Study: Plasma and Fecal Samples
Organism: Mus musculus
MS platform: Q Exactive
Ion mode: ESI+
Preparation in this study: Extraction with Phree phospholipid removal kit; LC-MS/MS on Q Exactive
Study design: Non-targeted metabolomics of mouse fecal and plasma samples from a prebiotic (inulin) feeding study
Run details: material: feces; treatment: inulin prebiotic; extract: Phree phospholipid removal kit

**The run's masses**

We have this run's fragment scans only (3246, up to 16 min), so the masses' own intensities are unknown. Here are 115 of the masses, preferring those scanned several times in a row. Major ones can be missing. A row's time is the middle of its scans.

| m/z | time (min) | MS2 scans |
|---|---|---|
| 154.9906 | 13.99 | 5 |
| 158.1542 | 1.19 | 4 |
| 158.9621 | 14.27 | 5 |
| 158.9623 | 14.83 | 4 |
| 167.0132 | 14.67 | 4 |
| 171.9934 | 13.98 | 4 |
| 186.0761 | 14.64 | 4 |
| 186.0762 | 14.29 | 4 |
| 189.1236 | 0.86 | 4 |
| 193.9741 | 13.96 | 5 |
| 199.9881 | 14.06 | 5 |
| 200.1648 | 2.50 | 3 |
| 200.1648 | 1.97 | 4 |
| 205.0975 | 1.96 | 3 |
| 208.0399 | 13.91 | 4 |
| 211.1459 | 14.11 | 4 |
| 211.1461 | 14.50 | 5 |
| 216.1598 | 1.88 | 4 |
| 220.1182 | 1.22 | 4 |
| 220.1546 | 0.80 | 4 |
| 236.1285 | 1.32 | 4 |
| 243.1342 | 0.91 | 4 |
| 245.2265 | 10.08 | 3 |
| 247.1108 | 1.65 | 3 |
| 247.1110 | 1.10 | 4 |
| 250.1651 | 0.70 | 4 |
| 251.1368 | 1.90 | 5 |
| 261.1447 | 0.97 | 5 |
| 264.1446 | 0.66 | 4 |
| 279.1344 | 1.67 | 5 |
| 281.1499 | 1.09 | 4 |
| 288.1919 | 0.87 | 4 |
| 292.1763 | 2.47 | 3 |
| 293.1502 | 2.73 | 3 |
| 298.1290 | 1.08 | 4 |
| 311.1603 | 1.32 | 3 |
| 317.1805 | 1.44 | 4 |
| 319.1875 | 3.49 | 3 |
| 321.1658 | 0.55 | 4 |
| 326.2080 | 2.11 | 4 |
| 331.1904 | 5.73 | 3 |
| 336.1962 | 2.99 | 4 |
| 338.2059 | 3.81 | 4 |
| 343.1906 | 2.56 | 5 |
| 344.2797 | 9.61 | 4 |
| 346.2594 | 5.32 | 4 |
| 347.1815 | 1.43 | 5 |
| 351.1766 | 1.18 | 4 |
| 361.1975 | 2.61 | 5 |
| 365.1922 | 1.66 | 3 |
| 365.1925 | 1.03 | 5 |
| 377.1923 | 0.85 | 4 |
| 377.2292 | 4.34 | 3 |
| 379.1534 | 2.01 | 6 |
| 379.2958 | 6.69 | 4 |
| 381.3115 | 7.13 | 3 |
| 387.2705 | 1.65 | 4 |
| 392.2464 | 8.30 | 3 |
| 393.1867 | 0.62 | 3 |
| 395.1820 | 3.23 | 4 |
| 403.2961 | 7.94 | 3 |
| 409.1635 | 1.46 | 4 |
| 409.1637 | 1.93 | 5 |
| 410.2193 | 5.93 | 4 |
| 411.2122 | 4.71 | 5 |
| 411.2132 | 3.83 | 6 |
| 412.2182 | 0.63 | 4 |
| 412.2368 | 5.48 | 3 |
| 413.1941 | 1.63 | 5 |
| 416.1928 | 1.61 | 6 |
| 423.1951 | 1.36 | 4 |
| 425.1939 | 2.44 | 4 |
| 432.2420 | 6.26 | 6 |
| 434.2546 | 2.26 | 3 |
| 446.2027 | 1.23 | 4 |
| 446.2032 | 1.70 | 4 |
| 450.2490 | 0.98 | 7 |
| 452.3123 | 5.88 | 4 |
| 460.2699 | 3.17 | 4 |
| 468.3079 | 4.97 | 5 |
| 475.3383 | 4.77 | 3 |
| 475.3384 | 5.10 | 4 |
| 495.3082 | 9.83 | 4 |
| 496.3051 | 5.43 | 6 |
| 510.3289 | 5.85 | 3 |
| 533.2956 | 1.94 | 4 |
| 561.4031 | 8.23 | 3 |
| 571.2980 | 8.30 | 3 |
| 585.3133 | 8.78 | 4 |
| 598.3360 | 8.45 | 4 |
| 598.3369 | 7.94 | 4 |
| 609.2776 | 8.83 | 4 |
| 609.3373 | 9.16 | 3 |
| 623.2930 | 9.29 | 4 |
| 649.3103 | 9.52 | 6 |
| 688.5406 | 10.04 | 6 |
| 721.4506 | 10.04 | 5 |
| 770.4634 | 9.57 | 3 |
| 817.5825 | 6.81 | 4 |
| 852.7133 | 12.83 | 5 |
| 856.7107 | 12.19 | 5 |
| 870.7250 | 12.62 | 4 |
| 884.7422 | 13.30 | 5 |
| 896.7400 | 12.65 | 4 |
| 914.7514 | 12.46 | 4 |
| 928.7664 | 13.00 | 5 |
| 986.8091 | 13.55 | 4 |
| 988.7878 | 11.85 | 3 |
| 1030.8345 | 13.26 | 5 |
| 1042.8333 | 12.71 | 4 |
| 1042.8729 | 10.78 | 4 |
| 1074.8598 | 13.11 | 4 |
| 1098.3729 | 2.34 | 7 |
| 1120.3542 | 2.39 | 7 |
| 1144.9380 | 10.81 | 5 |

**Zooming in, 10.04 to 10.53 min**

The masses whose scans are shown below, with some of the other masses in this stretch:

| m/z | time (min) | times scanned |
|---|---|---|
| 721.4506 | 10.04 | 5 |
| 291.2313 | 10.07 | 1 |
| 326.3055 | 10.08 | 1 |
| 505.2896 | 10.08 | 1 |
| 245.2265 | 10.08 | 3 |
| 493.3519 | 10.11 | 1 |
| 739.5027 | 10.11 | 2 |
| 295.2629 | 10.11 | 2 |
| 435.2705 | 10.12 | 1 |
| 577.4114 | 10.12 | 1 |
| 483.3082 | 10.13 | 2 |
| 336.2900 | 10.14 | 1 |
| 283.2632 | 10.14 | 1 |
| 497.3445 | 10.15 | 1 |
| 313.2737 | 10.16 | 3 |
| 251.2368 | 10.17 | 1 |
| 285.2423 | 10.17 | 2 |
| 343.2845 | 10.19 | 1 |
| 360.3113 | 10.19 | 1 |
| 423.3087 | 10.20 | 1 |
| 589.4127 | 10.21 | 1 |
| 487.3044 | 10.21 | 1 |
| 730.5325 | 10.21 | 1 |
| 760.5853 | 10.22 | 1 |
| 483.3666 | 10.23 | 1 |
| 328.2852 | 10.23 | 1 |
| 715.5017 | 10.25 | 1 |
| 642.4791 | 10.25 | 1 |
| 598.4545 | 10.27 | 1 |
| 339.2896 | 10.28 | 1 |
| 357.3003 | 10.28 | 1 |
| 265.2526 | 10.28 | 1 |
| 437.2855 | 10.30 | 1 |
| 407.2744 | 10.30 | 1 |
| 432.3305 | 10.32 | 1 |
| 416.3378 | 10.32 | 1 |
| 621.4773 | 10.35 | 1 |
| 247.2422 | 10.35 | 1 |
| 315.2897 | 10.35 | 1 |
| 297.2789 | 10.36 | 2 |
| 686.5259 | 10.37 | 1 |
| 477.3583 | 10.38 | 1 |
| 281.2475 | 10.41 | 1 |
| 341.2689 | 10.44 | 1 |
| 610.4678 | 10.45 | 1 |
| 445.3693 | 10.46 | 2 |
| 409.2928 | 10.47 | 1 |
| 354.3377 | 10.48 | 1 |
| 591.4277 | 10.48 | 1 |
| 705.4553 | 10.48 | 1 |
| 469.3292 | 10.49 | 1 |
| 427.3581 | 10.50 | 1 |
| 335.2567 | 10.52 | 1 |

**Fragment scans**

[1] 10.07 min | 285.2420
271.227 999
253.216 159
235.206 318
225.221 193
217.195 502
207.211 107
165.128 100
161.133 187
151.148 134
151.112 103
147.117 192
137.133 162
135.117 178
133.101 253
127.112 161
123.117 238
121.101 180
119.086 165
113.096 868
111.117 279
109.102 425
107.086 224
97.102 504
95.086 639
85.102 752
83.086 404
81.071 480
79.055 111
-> C17H33O3+; most likely C17H32O3 as [M+H]+. No structure assigned.
Possible structures for C17H32O3 [M+H]+ (probability):
0.10 methyl 12-oxohexadecanoate, CCCCC(=O)CCCCCCCCCCC(=O)OC
0.03 methyl 11-oxohexadecanoate, CCCCCC(=O)CCCCCCCCCC(=O)OC
0.87 none of these
Peak assignments:
m/z 79.055 C6H7+
m/z 81.071 C6H9+
m/z 83.086 C6H11+
m/z 85.102 C6H13+
m/z 95.086 C7H11+
m/z 97.102 C7H13+
m/z 107.086 C8H11+
m/z 109.102 C8H13+
m/z 111.117 C8H15+
m/z 113.096 C7H13O+
m/z 119.086 C9H11+
m/z 121.101 C9H13+
m/z 123.117 C9H15+
m/z 127.112 C8H15O+
m/z 133.101 C10H13+
m/z 135.117 C10H15+
m/z 137.133 C10H17+
m/z 147.117 C11H15+
m/z 151.112 C10H15O+
m/z 151.148 C11H19+
m/z 207.211 C15H27+ (loss of C2H6O3)
m/z 217.195 C16H25+
m/z 225.221 C15H29O+ (loss of C2H4O2)
m/z 235.206 C16H27O+
m/z 253.216 C16H29O2+ (loss of CH4O)
m/z 271.227 C16H31O3+ (loss of CH2)

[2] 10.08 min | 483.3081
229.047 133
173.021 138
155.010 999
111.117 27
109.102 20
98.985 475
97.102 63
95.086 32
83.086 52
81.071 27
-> Tentatively the lipid LPG O-17:1 (C23H47O8P, [M+H]+).
Peak assignments:
m/z 83.086 C6H11+
m/z 97.102 C7H13+
m/z 98.985 H4O4P+
m/z 155.010 C3H8O5P+
m/z 173.021 C3H10O6P+
m/z 229.047 C6H14O7P+

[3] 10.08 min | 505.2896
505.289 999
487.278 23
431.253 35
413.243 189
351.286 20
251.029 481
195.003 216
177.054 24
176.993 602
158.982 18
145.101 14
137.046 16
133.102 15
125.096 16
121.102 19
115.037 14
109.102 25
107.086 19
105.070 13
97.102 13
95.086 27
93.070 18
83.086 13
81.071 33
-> Comes out with scan 2, and together they fit one molecule, C23H47O8P, as [M+H]+ there and [M+Na]+ here. Tentatively the lipid LPG O-17:1 (C23H47O8P, [M+Na]+). This ion alone may not settle the call.
Peak assignments:
m/z 81.071 C6H9+
m/z 95.086 C7H11+
m/z 109.102 C8H13+
m/z 176.993 C3H7NaO5P+
m/z 195.003 C3H9NaO6P+
m/z 251.029 C6H13NaO7P+
m/z 413.243 C20H39NaO5P+ (loss of C3H8O3)
m/z 431.253 C20H41NaO6P+ (loss of C3H6O2)
m/z 505.289 precursor

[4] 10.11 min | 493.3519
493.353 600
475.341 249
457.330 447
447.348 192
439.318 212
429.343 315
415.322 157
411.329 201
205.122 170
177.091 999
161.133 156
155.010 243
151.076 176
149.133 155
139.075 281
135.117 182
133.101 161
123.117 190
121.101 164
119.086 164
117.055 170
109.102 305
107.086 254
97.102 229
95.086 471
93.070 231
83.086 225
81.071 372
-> The ion is C29H49O6+.
Peak assignments:
m/z 81.071 C6H9+
m/z 83.086 C6H11+
m/z 93.070 C7H9+
m/z 95.086 C7H11+
m/z 97.102 C7H13+
m/z 107.086 C8H11+
m/z 109.102 C8H13+
m/z 117.055 C5H9O3+
m/z 119.086 C9H11+
m/z 121.101 C9H13+
m/z 123.117 C9H15+
m/z 133.101 C10H13+
m/z 135.117 C10H15+
m/z 139.075 C8H11O2+
m/z 149.133 C11H17+
m/z 151.076 C9H11O2+
m/z 161.133 C12H17+
m/z 177.091 C11H13O2+
m/z 205.122 C13H17O2+
m/z 415.322 C27H43O3+ (loss of C2H6O3)
m/z 447.348 C28H47O4+ (loss of CH2O2)
m/z 475.341 C29H47O5+ (loss of H2O)
m/z 493.353 precursor

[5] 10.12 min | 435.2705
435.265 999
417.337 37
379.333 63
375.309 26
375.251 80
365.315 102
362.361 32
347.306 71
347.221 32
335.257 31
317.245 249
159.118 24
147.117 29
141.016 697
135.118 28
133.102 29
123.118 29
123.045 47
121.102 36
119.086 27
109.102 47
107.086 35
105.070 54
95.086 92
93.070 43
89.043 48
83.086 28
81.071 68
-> Mass differences fit C2H4O2 to 375.251. Small ions: 123.045 C7H7O2+, 121.102 C9H13+, 109.102 C8H13+, 105.070 C8H9+, 95.086 C7H11+, 93.070 C7H9+, 81.071 C6H9+. Formula: undetermined. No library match.

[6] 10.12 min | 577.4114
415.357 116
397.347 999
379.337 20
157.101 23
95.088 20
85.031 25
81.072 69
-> C34H57O7+; most likely C34H56O7 as [M+H]+. No structure assigned. Likely class: Steroids and steroid derivatives.
Possible structures for C34H56O7 [M+H]+ (probability):
0.11 CC(C)C(C)CCC(C)C1CCC2C3C(=O)C=C4CC(OC5OC(CO)C(O)C(O)C5O)CCC4(C)C3CCC12C (in silico)
0.04 CC(C)C(C)CCC(C)C1CCC2C3CC=C4CC(OC5OC(CO)C(O)C(O)C5O)CCC4(C)C3C(=O)CC12C
0.85 none of these
Peak assignments:
m/z 397.347 C28H45O+
m/z 415.357 C28H47O2+

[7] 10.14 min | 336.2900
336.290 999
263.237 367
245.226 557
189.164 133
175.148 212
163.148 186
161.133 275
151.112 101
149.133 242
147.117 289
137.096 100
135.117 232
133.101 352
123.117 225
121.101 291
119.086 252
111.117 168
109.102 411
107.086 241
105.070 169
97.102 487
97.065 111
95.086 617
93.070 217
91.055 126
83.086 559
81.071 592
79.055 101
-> The ion is C21H38NO2+.
Peak assignments:
m/z 79.055 C6H7+
m/z 81.071 C6H9+
m/z 83.086 C6H11+
m/z 91.055 C7H7+
m/z 93.070 C7H9+
m/z 95.086 C7H11+
m/z 97.065 C6H9O+
m/z 97.102 C7H13+
m/z 105.070 C8H9+
m/z 107.086 C8H11+
m/z 109.102 C8H13+
m/z 111.117 C8H15+
m/z 119.086 C9H11+
m/z 121.101 C9H13+
m/z 123.117 C9H15+
m/z 133.101 C10H13+
m/z 135.117 C10H15+
m/z 137.096 C9H13O+
m/z 147.117 C11H15+
m/z 149.133 C11H17+
m/z 151.112 C10H15O+
m/z 161.133 C12H17+
m/z 163.148 C12H19+
m/z 175.148 C13H19+
m/z 189.164 C14H21+
m/z 245.226 C18H29+ (loss of C3H9NO2)
m/z 263.237 C18H31O+ (loss of C3H7NO)
m/z 336.290 precursor

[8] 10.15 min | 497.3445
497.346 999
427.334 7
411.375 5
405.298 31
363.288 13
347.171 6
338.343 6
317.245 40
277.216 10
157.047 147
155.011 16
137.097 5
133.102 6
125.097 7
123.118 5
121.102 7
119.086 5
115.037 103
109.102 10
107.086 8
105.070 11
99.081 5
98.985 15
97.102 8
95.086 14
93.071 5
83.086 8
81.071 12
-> Small ions: 109.102 C8H13+, 107.086 C8H11+, 105.070 C8H9+, 97.102 C7H13+, 95.086 C7H11+, 83.086 C6H11+, 81.071 C6H9+. Candidate ion formulas, none certain: C26H50NaO7+, score 0.21. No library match.

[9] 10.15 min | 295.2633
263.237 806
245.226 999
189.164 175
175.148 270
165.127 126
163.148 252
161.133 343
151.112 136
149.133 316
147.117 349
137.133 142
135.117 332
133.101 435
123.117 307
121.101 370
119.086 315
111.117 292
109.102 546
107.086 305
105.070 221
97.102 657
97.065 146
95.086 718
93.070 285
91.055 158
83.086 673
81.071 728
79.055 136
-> C19H35O2+; most likely C19H34O2 as [M+H]+. No structure assigned.
Peak assignments:
m/z 79.055 C6H7+
m/z 81.071 C6H9+
m/z 83.086 C6H11+
m/z 91.055 C7H7+
m/z 93.070 C7H9+
m/z 95.086 C7H11+
m/z 97.065 C6H9O+
m/z 97.102 C7H13+
m/z 105.070 C8H9+
m/z 107.086 C8H11+
m/z 109.102 C8H13+
m/z 111.117 C8H15+
m/z 119.086 C9H11+
m/z 121.101 C9H13+
m/z 123.117 C9H15+
m/z 133.101 C10H13+
m/z 135.117 C10H15+
m/z 137.133 C10H17+
m/z 147.117 C11H15+
m/z 149.133 C11H17+
m/z 151.112 C10H15O+
m/z 161.133 C12H17+
m/z 163.148 C12H19+
m/z 165.127 C11H17O+
m/z 245.226 C18H29+
m/z 263.237 C18H31O+ (loss of CH4O)

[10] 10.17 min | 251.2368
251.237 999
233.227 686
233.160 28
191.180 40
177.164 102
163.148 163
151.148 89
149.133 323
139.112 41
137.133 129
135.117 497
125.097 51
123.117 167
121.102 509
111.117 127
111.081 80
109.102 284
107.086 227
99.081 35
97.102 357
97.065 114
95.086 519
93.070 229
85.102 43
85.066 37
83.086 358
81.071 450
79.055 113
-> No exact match. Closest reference: FA 14:1 ([M+H-H2O]+ 209.1900), shifted by +42.0470 (+C3H6). That gives C17H31O+. Suggests C3H6 more (longer chain).
Peak assignments:
m/z 79.055 C6H7+
m/z 81.071 C6H9+
m/z 83.086 C6H11+
m/z 85.066 C5H9O+
m/z 85.102 C6H13+
m/z 93.070 C7H9+
m/z 95.086 C7H11+
m/z 97.065 C6H9O+
m/z 97.102 C7H13+
m/z 99.081 C6H11O+
m/z 107.086 C8H11+
m/z 109.102 C8H13+
m/z 111.081 C7H11O+
m/z 111.117 C8H15+
m/z 121.102 C9H13+
m/z 123.117 C9H15+
m/z 125.097 C8H13O+
m/z 135.117 C10H15+
m/z 137.133 C10H17+
m/z 139.112 C9H15O+
m/z 149.133 C11H17+
m/z 151.148 C11H19+
m/z 163.148 C12H19+ (loss of C5H12O)
m/z 177.164 C13H21+ (loss of C4H10O)
m/z 191.180 C14H23+ (loss of C3H8O)
m/z 233.227 C17H29+ (loss of H2O)
m/z 251.237 precursor

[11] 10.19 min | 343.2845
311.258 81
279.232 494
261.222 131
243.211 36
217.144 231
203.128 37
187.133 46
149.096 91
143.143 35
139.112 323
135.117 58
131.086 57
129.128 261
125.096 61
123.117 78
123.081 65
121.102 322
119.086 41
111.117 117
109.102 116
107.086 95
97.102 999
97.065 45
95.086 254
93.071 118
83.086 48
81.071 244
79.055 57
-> C20H39O4+; most likely C20H38O4 as [M+H]+. No structure assigned.
Peak assignments:
m/z 79.055 C6H7+
m/z 81.071 C6H9+
m/z 83.086 C6H11+
m/z 93.071 C7H9+
m/z 95.086 C7H11+
m/z 97.065 C6H9O+
m/z 97.102 C7H13+
m/z 107.086 C8H11+
m/z 109.102 C8H13+
m/z 111.117 C8H15+
m/z 119.086 C9H11+
m/z 121.102 C9H13+
m/z 123.081 C8H11O+
m/z 123.117 C9H15+
m/z 125.096 C8H13O+
m/z 129.128 C8H17O+
m/z 131.086 C10H11+
m/z 135.117 C10H15+
m/z 139.112 C9H15O+
m/z 149.096 C10H13O+
m/z 187.133 C10H19O3+
m/z 217.144 C11H21O4+
m/z 261.222 C18H29O+
m/z 279.232 C18H31O2+
m/z 311.258 C19H35O3+ (loss of CH4O)

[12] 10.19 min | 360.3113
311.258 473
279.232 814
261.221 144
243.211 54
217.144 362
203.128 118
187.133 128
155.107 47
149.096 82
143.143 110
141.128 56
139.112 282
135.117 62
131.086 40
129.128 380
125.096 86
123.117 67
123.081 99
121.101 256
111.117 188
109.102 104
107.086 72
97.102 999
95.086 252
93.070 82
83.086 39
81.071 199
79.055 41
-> Appears at about the same time as scan 11, and together they fit one molecule, C20H38O4, as [M+H]+ there and [M+NH4]+ here. That would make the ion C20H42NO4+.
Peak assignments:
m/z 79.055 C6H7+
m/z 81.071 C6H9+
m/z 93.070 C7H9+
m/z 95.086 C7H11+
m/z 97.102 C7H13+
m/z 107.086 C8H11+
m/z 109.102 C8H13+
m/z 111.117 C8H15+
m/z 121.101 C9H13+
m/z 123.081 C8H11O+
m/z 123.117 C9H15+
m/z 125.096 C8H13O+
m/z 129.128 C8H17O+
m/z 135.117 C10H15+
m/z 139.112 C9H15O+
m/z 141.128 C9H17O+
m/z 143.143 C9H19O+
m/z 149.096 C10H13O+
m/z 155.107 C9H15O2+
m/z 187.133 C10H19O3+
m/z 203.128 C10H19O4+
m/z 217.144 C11H21O4+
m/z 243.211 C18H27+
m/z 261.221 C18H29O+
m/z 279.232 C18H31O2+
m/z 311.258 C19H35O3+

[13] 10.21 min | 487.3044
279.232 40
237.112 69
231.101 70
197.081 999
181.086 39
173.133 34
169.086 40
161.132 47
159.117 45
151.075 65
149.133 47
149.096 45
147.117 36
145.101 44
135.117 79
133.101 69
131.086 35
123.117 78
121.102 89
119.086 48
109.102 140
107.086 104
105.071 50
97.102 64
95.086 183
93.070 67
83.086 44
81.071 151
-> The ion is C29H43O6+.
Peak assignments:
m/z 81.071 C6H9+
m/z 83.086 C6H11+
m/z 93.070 C7H9+
m/z 95.086 C7H11+
m/z 97.102 C7H13+
m/z 105.071 C8H9+
m/z 107.086 C8H11+
m/z 109.102 C8H13+
m/z 119.086 C9H11+
m/z 121.102 C9H13+
m/z 123.117 C9H15+
m/z 133.101 C10H13+
m/z 135.117 C10H15+
m/z 145.101 C11H13+
m/z 149.096 C10H13O+
m/z 149.133 C11H17+
m/z 151.075 C9H11O2+
m/z 159.117 C12H15+
m/z 161.132 C12H17+
m/z 197.081 C10H13O4+
m/z 231.101 C14H15O3+
m/z 237.112 C13H17O4+
m/z 279.232 C18H31O2+

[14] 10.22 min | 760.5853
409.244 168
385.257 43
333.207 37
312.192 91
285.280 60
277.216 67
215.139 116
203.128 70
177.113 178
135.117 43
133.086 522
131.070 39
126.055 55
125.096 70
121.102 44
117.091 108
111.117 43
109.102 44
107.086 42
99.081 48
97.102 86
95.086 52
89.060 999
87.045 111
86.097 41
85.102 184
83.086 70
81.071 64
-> Small ions: 133.086 C6H13O3+, 126.055 C6H8NO2+, 117.091 C6H13O2+, 97.102 C7H13+, 95.086 C7H11+, 89.060 C4H9O2+, 87.045 C4H7O2+, 85.102 C6H13+, 83.086 C6H11+, 81.071 C6H9+. Commonly read as 133.086 (polyethylene glycol unit), 89.060 (polyethylene glycol unit), though other structures fit. Formula: undetermined. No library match.

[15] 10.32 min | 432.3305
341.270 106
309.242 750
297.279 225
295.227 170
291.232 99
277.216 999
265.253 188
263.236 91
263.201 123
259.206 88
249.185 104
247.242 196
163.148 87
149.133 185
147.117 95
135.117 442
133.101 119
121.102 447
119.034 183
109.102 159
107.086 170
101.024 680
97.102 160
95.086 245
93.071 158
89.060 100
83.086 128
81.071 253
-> Small ions: 163.148 C12H19+, 149.133 C11H17+, 147.117 C11H15+, 135.117 C10H15+, 133.101 C10H13+, 121.102 C9H13+, 119.034 C4H7O4+, 109.102 C8H13+, 107.086 C8H11+, 101.024 C4H5O3+, 97.102 C7H13+, 95.086 C7H11+, 93.071 C7H9+, 89.060 C4H9O2+, 83.086 C6H11+, 81.071 C6H9+. Formula: undetermined. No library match.

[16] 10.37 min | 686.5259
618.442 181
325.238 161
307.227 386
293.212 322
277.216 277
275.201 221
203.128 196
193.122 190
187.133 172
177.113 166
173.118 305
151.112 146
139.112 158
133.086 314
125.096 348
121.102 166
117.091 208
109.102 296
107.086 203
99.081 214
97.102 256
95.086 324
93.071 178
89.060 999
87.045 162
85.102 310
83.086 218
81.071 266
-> Small ions: 173.118 C9H17O3+, 151.112 C10H15O+, 139.112 C9H15O+, 133.086 C6H13O3+, 125.096 C8H13O+, 121.102 C9H13+, 117.091 C6H13O2+, 109.102 C8H13+, 107.086 C8H11+, 99.081 C6H11O+, 97.102 C7H13+, 95.086 C7H11+, 93.071 C7H9+, 89.060 C4H9O2+, 87.045 C4H7O2+, 85.102 C6H13+, 83.086 C6H11+, 81.071 C6H9+. Commonly read as 133.086 (polyethylene glycol unit), 89.060 (polyethylene glycol unit), though other structures fit. Formula: undetermined. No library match.

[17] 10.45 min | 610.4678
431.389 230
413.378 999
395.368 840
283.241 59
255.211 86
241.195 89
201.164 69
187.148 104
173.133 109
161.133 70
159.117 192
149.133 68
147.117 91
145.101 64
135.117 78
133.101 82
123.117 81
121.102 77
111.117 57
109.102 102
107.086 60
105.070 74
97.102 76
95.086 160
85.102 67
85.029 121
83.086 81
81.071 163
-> C35H64NO7+; most likely C35H60O7 as [M+NH4]+. No structure assigned.
Possible structures for C35H60O7 [M+NH4]+ (probability):
0.26 CCC(CCC(C)C1CCC2C3C(O)C=C4CC(OC5OC(CO)C(O)C(O)C5O)CCC4(C)C3CCC12C)C(C)C
0.74 none of these
Peak assignments:
m/z 81.071 C6H9+
m/z 83.086 C6H11+
m/z 85.029 C4H5O2+
m/z 85.102 C6H13+
m/z 95.086 C7H11+
m/z 97.102 C7H13+
m/z 105.070 C8H9+
m/z 107.086 C8H11+
m/z 109.102 C8H13+
m/z 111.117 C8H15+
m/z 121.102 C9H13+
m/z 123.117 C9H15+
m/z 133.101 C10H13+
m/z 135.117 C10H15+
m/z 145.101 C11H13+
m/z 147.117 C11H15+
m/z 149.133 C11H17+
m/z 159.117 C12H15+
m/z 161.133 C12H17+
m/z 173.133 C13H17+
m/z 187.148 C14H19+
m/z 201.164 C15H21+
m/z 241.195 C18H25+
m/z 255.211 C19H27+
m/z 283.241 C21H31+
m/z 413.378 C29H49O+
m/z 431.389 C29H51O2+

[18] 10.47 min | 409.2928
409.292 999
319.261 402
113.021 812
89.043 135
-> C22H42NaO5+; most likely C22H42O5 as [M+Na]+. No structure assigned.
Peak assignments:
m/z 113.021 C3H6NaO3+
m/z 319.261 C19H36NaO2+ (loss of C3H6O3)
m/z 409.292 precursor

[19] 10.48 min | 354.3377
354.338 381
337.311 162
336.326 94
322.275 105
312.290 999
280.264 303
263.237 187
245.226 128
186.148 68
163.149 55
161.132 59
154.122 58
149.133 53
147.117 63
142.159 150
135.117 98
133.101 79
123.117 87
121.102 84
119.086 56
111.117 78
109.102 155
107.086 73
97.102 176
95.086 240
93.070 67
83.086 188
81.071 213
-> C22H44NO2+; most likely C22H43NO2 as [M+H]+. No structure assigned.
Peak assignments:
m/z 81.071 C6H9+
m/z 83.086 C6H11+
m/z 93.070 C7H9+
m/z 95.086 C7H11+
m/z 97.102 C7H13+
m/z 107.086 C8H11+
m/z 109.102 C8H13+
m/z 111.117 C8H15+
m/z 119.086 C9H11+
m/z 121.102 C9H13+
m/z 123.117 C9H15+
m/z 133.101 C10H13+
m/z 135.117 C10H15+
m/z 142.159 C9H20N+
m/z 147.117 C11H15+
m/z 149.133 C11H17+
m/z 154.122 C9H16NO+
m/z 161.132 C12H17+
m/z 163.149 C12H19+
m/z 186.148 C10H20NO2+
m/z 280.264 C18H34NO+ (loss of C4H10O)
m/z 312.290 C19H38NO2+ (loss of C3H6)
m/z 336.326 C22H42NO+ (loss of H2O)
m/z 337.311 C22H41O2+ (loss of NH3)
m/z 354.338 precursor

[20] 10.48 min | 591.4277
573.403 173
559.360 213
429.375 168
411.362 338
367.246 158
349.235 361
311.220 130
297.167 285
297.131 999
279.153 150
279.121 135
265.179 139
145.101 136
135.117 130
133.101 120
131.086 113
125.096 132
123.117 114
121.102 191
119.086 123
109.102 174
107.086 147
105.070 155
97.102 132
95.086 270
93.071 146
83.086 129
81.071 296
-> Mass differences fit C6H10O5 to 429.375. Small ions: 145.101 C11H13+, 135.117 C10H15+, 133.101 C10H13+, 131.086 C10H11+, 125.096 C8H13O+, 123.117 C9H15+, 121.102 C9H13+, 119.086 C9H11+, 109.102 C8H13+, 107.086 C8H11+, 105.070 C8H9+, 97.102 C7H13+, 95.086 C7H11+, 93.071 C7H9+, 83.086 C6H11+, 81.071 C6H9+. Formula: undetermined. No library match.

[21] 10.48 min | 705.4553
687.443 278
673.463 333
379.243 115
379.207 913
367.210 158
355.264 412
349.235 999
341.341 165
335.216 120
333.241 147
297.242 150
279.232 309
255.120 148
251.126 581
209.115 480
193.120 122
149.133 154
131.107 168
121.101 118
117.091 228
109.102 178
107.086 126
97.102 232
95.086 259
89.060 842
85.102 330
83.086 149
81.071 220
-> Small ions: 149.133 C11H17+, 131.107 C7H15O2+, 121.101 C9H13+, 117.091 C6H13O2+, 109.102 C8H13+, 107.086 C8H11+, 97.102 C7H13+, 95.086 C7H11+, 89.060 C4H9O2+, 85.102 C6H13+, 83.086 C6H11+, 81.071 C6H9+. Commonly read as 89.060 (polyethylene glycol unit), though other structures fit. Candidate ion formulas, none certain: C38H66NaO10+, score 0.21. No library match.

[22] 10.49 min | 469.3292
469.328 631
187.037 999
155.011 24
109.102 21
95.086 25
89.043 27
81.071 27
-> Ion formula probably C28H46NaO4+. This ion alone may not settle the call.
Peak assignments:
m/z 187.037 C9H8NaO3+
m/z 469.328 precursor

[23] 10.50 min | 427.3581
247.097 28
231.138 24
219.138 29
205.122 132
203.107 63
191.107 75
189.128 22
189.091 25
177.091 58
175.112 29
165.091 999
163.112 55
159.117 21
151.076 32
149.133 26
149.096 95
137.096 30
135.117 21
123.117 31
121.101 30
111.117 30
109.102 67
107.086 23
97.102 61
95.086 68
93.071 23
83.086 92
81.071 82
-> The ion is C29H47O2+.
Possible structures for C29H46O2 [M+H]+ (probability):
0.48 CC(C)=CCCC(C)=CCCC(C)CCCC1(C)CCc2c(C)c(O)c(C)c(C)c2O1
0.52 none of these
Peak assignments:
m/z 81.071 C6H9+
m/z 83.086 C6H11+
m/z 95.086 C7H11+
m/z 97.102 C7H13+
m/z 109.102 C8H13+
m/z 149.096 C10H13O+
m/z 163.112 C11H15O+
m/z 165.091 C10H13O2+
m/z 177.091 C11H13O2+
m/z 191.107 C12H15O2+
m/z 203.107 C13H15O2+
m/z 205.122 C13H17O2+

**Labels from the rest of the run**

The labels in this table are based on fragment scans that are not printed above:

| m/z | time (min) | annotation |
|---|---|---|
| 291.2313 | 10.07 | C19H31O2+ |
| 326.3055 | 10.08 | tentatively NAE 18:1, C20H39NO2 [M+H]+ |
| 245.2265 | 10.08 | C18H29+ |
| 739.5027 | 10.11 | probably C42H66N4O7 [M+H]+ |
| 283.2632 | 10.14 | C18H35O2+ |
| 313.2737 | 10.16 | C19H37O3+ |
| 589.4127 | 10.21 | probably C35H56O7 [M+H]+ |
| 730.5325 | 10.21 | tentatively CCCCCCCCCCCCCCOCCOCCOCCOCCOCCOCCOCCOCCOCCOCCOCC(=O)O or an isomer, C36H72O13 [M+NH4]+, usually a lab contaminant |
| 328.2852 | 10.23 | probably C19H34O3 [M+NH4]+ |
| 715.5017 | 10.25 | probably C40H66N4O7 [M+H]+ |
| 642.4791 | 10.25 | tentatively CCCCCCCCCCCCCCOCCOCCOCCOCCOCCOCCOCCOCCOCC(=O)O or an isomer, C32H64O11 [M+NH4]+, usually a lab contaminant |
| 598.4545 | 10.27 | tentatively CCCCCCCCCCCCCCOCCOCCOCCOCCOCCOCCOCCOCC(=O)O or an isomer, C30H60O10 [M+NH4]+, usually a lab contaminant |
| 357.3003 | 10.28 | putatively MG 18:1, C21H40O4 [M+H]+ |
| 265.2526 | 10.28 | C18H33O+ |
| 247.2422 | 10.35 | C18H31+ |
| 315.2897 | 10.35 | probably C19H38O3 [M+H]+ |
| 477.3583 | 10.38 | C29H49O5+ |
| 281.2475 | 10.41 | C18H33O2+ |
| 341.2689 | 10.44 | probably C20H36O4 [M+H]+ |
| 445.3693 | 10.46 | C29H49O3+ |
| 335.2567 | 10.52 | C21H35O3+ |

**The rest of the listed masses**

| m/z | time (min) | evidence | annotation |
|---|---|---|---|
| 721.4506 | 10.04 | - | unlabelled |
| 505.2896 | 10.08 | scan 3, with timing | probably [M+Na]+ of the molecule that gives 483.3082 (tentatively LPG O-17:1) |
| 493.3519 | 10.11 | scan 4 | C29H49O6+ |
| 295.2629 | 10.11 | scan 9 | probably C19H34O2 [M+H]+ |
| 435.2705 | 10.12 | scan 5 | unlabelled |
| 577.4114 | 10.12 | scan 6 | probably C34H56O7 [M+H]+ |
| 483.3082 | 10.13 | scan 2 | tentatively LPG O-17:1, C23H47O8P [M+H]+ |
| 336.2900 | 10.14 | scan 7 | C21H38NO2+ |
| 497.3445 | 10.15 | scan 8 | unlabelled |
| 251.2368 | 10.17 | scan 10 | C17H31O+ |
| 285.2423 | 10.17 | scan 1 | probably C17H32O3 [M+H]+ |
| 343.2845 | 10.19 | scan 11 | probably C20H38O4 [M+H]+ |
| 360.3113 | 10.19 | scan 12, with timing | probably [M+NH4]+ of the molecule that gives 343.2845 (C20H38O4) |
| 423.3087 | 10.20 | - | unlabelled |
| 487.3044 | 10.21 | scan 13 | C29H43O6+ |
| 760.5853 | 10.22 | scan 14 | unlabelled |
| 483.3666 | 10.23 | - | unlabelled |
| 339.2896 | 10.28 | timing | probably [M+H-H2O]+ of the molecule that gives 357.3003 (putatively MG 18:1) |
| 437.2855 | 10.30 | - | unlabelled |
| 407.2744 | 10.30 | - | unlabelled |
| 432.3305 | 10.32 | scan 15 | unlabelled |
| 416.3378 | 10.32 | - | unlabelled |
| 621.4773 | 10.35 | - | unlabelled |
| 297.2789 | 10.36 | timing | probably [M+H-H2O]+ of the molecule that gives 315.2897 (C19H38O3) |
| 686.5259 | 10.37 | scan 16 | unlabelled |
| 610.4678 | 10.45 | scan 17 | probably C35H60O7 [M+NH4]+ |
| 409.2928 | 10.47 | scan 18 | probably C22H42O5 [M+Na]+ |
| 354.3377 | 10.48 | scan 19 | probably C22H43NO2 [M+H]+ |
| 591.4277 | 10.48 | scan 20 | unlabelled |
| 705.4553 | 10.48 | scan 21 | unlabelled |
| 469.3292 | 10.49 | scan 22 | tentatively C28H46NaO4+ |
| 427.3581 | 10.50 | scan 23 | C29H47O2+ |

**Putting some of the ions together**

- At 10.13 min, 2 masses probably come from one molecule, tentatively LPG O-17:1 (C23H47O8P): 483.3082 [M+H]+ and 505.2896 [M+Na]+.
- At 10.19 min, 2 masses probably come from one molecule, C20H38O4: 343.2845 [M+H]+ and 360.3113 [M+NH4]+.
- At 10.28 min, 2 masses probably come from one molecule, putatively MG 18:1 (C21H40O4): 357.3003 [M+H]+ and 339.2896 [M+H-H2O]+.
- At 10.35 min, 2 masses probably come from one molecule, C19H38O3: 315.2897 [M+H]+ and 297.2789 [M+H-H2O]+.